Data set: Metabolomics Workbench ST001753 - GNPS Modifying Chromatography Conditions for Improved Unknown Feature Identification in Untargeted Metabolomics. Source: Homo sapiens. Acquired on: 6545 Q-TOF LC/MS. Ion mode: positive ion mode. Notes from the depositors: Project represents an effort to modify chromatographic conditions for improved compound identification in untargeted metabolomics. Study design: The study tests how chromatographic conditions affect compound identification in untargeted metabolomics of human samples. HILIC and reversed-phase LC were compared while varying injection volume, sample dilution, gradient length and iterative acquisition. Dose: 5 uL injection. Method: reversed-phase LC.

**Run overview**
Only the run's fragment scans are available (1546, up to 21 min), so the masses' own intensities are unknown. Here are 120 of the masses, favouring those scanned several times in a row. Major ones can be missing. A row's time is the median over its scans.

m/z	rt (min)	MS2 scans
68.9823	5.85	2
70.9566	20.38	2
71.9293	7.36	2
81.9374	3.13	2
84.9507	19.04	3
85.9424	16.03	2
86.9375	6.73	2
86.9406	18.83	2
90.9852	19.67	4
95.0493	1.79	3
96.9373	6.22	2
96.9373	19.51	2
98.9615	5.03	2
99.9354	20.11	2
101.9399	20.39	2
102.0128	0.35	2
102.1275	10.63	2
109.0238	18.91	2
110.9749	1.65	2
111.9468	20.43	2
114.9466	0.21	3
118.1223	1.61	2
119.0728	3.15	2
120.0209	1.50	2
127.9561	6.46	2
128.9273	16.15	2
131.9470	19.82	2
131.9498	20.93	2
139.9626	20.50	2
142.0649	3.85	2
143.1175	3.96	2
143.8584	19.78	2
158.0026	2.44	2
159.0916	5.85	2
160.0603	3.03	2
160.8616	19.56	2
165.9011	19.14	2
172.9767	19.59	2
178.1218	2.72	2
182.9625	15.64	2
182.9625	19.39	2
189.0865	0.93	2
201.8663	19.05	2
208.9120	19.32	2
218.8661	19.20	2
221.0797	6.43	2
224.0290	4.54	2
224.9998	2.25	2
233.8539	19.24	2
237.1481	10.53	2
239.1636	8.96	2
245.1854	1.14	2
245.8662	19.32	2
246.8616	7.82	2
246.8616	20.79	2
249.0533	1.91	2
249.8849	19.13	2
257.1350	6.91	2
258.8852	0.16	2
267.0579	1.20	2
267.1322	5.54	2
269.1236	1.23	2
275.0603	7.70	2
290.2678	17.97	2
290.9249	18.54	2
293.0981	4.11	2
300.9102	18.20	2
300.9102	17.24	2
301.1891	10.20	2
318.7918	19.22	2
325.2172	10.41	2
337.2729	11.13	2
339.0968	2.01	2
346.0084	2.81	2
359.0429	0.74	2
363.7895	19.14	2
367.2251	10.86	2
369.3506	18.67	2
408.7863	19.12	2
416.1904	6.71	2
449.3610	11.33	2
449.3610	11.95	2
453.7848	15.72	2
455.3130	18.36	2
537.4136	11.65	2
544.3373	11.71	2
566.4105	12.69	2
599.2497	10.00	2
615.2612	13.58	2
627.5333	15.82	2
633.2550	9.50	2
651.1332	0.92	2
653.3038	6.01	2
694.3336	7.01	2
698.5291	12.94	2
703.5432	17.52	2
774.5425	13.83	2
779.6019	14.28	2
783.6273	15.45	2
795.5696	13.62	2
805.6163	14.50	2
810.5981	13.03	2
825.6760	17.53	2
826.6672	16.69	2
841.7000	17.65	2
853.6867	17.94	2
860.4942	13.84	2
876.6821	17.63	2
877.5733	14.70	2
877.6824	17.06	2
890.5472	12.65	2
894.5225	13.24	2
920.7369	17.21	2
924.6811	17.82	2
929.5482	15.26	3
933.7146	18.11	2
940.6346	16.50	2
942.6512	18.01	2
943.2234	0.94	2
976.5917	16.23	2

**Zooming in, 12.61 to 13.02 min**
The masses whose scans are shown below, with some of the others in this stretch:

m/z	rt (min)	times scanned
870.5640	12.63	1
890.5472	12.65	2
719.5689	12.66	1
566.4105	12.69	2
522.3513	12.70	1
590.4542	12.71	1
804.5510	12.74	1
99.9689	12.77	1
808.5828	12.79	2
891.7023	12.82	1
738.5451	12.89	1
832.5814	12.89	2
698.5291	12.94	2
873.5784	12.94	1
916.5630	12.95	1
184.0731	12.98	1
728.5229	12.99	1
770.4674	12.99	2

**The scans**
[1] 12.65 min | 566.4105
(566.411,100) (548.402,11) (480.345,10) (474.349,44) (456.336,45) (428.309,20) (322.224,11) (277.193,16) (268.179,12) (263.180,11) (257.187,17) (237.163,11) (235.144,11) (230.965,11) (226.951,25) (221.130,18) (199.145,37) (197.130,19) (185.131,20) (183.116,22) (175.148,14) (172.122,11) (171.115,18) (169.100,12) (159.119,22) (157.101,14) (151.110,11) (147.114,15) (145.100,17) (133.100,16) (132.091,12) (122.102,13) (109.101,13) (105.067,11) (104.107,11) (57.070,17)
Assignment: By mass alone: 171.115 C13H15+, 169.100 C13H13+, 157.101 C12H13+, 145.100 C11H13+, 133.100 C10H13+, 109.101 C8H13+, 104.107 C5H14NO+, 57.070 C4H9+. Possible markers: 104.107 (choline). Formula: undetermined. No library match.

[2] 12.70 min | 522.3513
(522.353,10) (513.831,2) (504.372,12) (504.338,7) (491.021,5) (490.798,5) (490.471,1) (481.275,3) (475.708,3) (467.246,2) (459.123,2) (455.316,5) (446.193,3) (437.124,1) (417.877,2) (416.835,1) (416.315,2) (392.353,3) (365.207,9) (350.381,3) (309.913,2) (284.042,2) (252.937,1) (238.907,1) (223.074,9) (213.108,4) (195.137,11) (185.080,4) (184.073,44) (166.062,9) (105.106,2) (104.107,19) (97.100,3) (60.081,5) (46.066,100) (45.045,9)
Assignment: By mass alone: 104.107 C5H14NO+, 46.066 C2H8N+. Possible markers: 104.107 (choline). Candidate ion formulas, none certain: C28H48N3O6+ 0.10. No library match.

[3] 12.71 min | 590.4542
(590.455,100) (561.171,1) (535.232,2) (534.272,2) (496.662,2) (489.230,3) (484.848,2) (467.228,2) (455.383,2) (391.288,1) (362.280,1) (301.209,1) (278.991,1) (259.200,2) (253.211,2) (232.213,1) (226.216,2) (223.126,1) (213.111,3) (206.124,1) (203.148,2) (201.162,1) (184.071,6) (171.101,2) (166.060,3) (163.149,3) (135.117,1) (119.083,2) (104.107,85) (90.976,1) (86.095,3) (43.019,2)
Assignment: Tentatively the lipid LPC O-24:2 (C32H64NO6P, [M+H]+). Confidence 0.52.
Peaks:
- m/z 104.107 C5H14NO+
- m/z 184.071 C5H15NO4P+
- m/z 590.455 C32H65NO6P+ (precursor)

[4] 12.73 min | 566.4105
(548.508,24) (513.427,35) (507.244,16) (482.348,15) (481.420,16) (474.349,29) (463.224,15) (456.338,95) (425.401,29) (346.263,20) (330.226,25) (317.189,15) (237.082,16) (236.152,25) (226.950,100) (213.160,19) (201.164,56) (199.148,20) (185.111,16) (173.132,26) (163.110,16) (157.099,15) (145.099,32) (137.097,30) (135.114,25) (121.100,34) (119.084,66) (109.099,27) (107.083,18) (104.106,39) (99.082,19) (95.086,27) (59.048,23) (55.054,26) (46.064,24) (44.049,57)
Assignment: By mass alone: 173.132 C13H17+, 121.100 C9H13+, 104.106 C5H14NO+, 95.086 C7H11+, 59.048 C3H7O+, 55.054 C4H7+, 46.064 C2H8N+, 44.049 C2H6N+. Possible markers: 104.106 (choline). Formula: undetermined. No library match.

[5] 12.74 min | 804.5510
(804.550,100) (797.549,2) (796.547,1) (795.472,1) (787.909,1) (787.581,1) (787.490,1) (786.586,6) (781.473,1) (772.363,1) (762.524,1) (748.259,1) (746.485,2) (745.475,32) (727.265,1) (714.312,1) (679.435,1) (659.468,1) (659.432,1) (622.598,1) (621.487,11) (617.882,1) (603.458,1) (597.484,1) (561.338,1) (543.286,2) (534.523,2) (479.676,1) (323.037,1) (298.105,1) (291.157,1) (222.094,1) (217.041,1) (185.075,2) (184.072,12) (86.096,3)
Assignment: Ion formula probably C44H80NNaO8P+. Confidence 0.69.
Peaks:
- m/z 86.096 C5H12N+
- m/z 621.487 C41H65O4+
- m/z 745.475 C41H71NaO8P+ loss of C3H9N
- m/z 804.550 C44H80NNaO8P+ (precursor)

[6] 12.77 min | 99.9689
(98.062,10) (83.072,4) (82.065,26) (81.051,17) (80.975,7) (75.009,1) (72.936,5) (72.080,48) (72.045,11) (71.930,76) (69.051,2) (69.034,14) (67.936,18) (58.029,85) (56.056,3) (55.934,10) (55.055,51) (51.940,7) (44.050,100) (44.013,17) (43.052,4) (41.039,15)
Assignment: Formula: undetermined. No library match.

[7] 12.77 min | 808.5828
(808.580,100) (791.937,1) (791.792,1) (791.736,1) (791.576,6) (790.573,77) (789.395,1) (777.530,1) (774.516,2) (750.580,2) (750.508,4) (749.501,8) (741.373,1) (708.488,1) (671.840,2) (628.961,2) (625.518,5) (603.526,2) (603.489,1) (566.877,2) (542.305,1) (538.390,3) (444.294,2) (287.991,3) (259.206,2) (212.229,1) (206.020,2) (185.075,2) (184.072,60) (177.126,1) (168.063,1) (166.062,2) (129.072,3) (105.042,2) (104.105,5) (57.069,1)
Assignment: Ion C46H83NO8P+, likely [M+H]+ of C46H82NO8P; structure open. Confidence 0.90. Class: Glycerophospholipids.
Peaks:
- m/z 184.072 C5H15NO4P+
- m/z 750.508 C42H73NO8P+ loss of C4H10
- m/z 790.573 C46H81NO7P+ loss of H2O
- m/z 808.580 C46H83NO8P+ (precursor)

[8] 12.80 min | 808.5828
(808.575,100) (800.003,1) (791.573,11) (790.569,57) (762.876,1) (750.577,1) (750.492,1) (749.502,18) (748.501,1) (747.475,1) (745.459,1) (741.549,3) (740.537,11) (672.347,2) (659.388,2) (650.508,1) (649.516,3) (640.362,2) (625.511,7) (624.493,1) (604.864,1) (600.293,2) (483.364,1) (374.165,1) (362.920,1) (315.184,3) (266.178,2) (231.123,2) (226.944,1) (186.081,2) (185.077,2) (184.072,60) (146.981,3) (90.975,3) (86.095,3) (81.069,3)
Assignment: Ion C46H83NO8P+, likely [M+H]+ of C46H82NO8P; structure open. Confidence 0.89.
Peaks:
- m/z 81.069 C6H9+
- m/z 86.095 C5H12N+
- m/z 184.072 C5H15NO4P+
- m/z 749.502 C43H74O8P+ loss of C3H9N
- m/z 790.569 C46H81NO7P+ loss of H2O
- m/z 808.575 C46H83NO8P+ (precursor)

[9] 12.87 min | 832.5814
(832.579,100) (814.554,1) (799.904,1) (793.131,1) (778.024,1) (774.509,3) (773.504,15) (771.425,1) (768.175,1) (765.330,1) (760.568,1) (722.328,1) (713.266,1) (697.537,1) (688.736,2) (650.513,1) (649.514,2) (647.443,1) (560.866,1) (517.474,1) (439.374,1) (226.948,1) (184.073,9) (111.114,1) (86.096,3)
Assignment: Losses from the precursor: C3H9N to 773.504. By mass alone: 86.096 C5H12N+. Formula: undetermined. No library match.

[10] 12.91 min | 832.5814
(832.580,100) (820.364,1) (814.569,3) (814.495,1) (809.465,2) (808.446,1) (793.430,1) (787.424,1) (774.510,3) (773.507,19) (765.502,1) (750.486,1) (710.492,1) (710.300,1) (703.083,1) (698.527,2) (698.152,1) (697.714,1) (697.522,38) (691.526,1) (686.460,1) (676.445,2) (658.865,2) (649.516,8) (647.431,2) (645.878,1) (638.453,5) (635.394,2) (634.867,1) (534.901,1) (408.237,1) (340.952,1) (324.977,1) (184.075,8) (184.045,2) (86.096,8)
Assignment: Tentatively the lipid PC 38:4 (C46H84NO8P, [M+Na]+). Confidence 0.58.
Peaks:
- m/z 86.096 C5H12N+
- m/z 184.075 C12H10NO+
- m/z 697.522 C42H75NaO4P+ loss of C4H9NO4
- m/z 773.507 C43H75NaO8P+ loss of C3H9N
- m/z 814.569 C46H82NNaO7P+ loss of H2O
- m/z 832.580 C46H84NNaO8P+ (precursor)

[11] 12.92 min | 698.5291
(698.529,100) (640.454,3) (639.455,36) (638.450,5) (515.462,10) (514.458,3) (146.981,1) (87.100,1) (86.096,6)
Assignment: Losses from the precursor: C3H9N to 639.455. By mass alone: 86.096 C5H12N+. Possible markers: 86.096 (leucine or isoleucine immonium). Formula: undetermined. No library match.

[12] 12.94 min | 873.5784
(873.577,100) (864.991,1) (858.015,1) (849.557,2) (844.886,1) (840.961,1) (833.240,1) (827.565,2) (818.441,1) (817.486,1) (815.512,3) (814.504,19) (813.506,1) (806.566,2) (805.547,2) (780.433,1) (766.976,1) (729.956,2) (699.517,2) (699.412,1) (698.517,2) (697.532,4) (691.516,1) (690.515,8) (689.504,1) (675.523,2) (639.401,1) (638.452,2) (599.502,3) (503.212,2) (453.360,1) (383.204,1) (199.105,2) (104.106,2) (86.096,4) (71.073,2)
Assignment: Losses from the precursor: C3H9N to 814.504. By mass alone: 104.106 C5H14NO+, 86.096 C5H12N+. Possible markers: 86.096 (leucine or isoleucine immonium). Formula: undetermined. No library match.

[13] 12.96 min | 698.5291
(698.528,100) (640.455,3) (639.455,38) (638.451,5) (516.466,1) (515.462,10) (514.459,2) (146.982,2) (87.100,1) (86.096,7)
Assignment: Ion formula probably C37H75N2NaO6P+. The selected precursor is its M+1 isotope peak. Confidence 0.62.

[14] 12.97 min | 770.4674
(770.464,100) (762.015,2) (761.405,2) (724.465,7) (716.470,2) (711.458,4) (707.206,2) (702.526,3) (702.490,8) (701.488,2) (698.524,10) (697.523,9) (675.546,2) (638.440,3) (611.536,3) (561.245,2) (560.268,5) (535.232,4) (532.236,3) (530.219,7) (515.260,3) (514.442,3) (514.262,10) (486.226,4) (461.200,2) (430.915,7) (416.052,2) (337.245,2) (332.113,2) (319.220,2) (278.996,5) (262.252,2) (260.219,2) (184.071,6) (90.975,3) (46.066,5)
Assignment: By mass alone: 46.066 C2H8N+. Formula: undetermined. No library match.

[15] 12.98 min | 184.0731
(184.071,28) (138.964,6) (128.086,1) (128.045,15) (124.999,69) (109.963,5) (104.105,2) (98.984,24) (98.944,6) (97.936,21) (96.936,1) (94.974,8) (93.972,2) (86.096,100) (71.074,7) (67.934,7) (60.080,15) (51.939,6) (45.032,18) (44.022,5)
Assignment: Ion formula C5H15NO4P+; adduct and structure open. Confidence 1.00.
Peaks:
- m/z 45.032 C2H5O+ loss of C3H10NO3P
- m/z 60.080 C3H10N+ loss of C2H5O4P
- m/z 86.096 C5H12N+ loss of H3PO4
- m/z 98.984 H4O4P+ loss of C5H11N
- m/z 124.999 C2H6O4P+ loss of C3H9N
- m/z 184.071 C5H15NO4P+ (precursor)
Possible structures for C5H14NO4P [M]+ (probability):
- Phosphocholine, C[N+](C)(C)CCOP(=O)([O-])O: 0.46
- none of these: 0.54

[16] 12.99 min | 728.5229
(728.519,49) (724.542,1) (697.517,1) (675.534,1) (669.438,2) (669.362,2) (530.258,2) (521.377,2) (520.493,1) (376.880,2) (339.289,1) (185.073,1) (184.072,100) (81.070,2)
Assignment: PC 32:3, C40H74NO8P, [M+H]+; phosphatidylcholine by its class-specific fragments.
Peaks:
- m/z 184.072 C5H15NO4P+
- m/z 728.519 C40H75NO8P+ (precursor)

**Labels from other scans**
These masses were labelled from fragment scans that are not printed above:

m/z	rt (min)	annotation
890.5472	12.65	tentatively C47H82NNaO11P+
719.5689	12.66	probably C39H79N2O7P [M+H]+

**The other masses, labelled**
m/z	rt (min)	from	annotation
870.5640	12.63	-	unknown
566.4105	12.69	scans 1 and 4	unknown
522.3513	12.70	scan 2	unknown
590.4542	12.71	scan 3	tentatively LPC O-24:2, C32H64NO6P [M+H]+
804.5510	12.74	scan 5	tentatively C44H80NNaO8P+
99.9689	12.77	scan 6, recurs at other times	unknown (perhaps background, or a peak's tail)
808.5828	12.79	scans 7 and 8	probably C46H82NO8P [M+H]+
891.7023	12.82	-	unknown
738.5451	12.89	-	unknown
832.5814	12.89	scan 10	tentatively PC 38:4, C46H84NO8P [M+Na]+
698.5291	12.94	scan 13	perhaps an isotope peak of C37H75N2NaO6P+
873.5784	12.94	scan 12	unknown
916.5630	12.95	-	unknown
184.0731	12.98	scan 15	C5H15NO4P+
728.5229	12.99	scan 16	PC 32:3, C40H74NO8P [M+H]+
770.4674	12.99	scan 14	unknown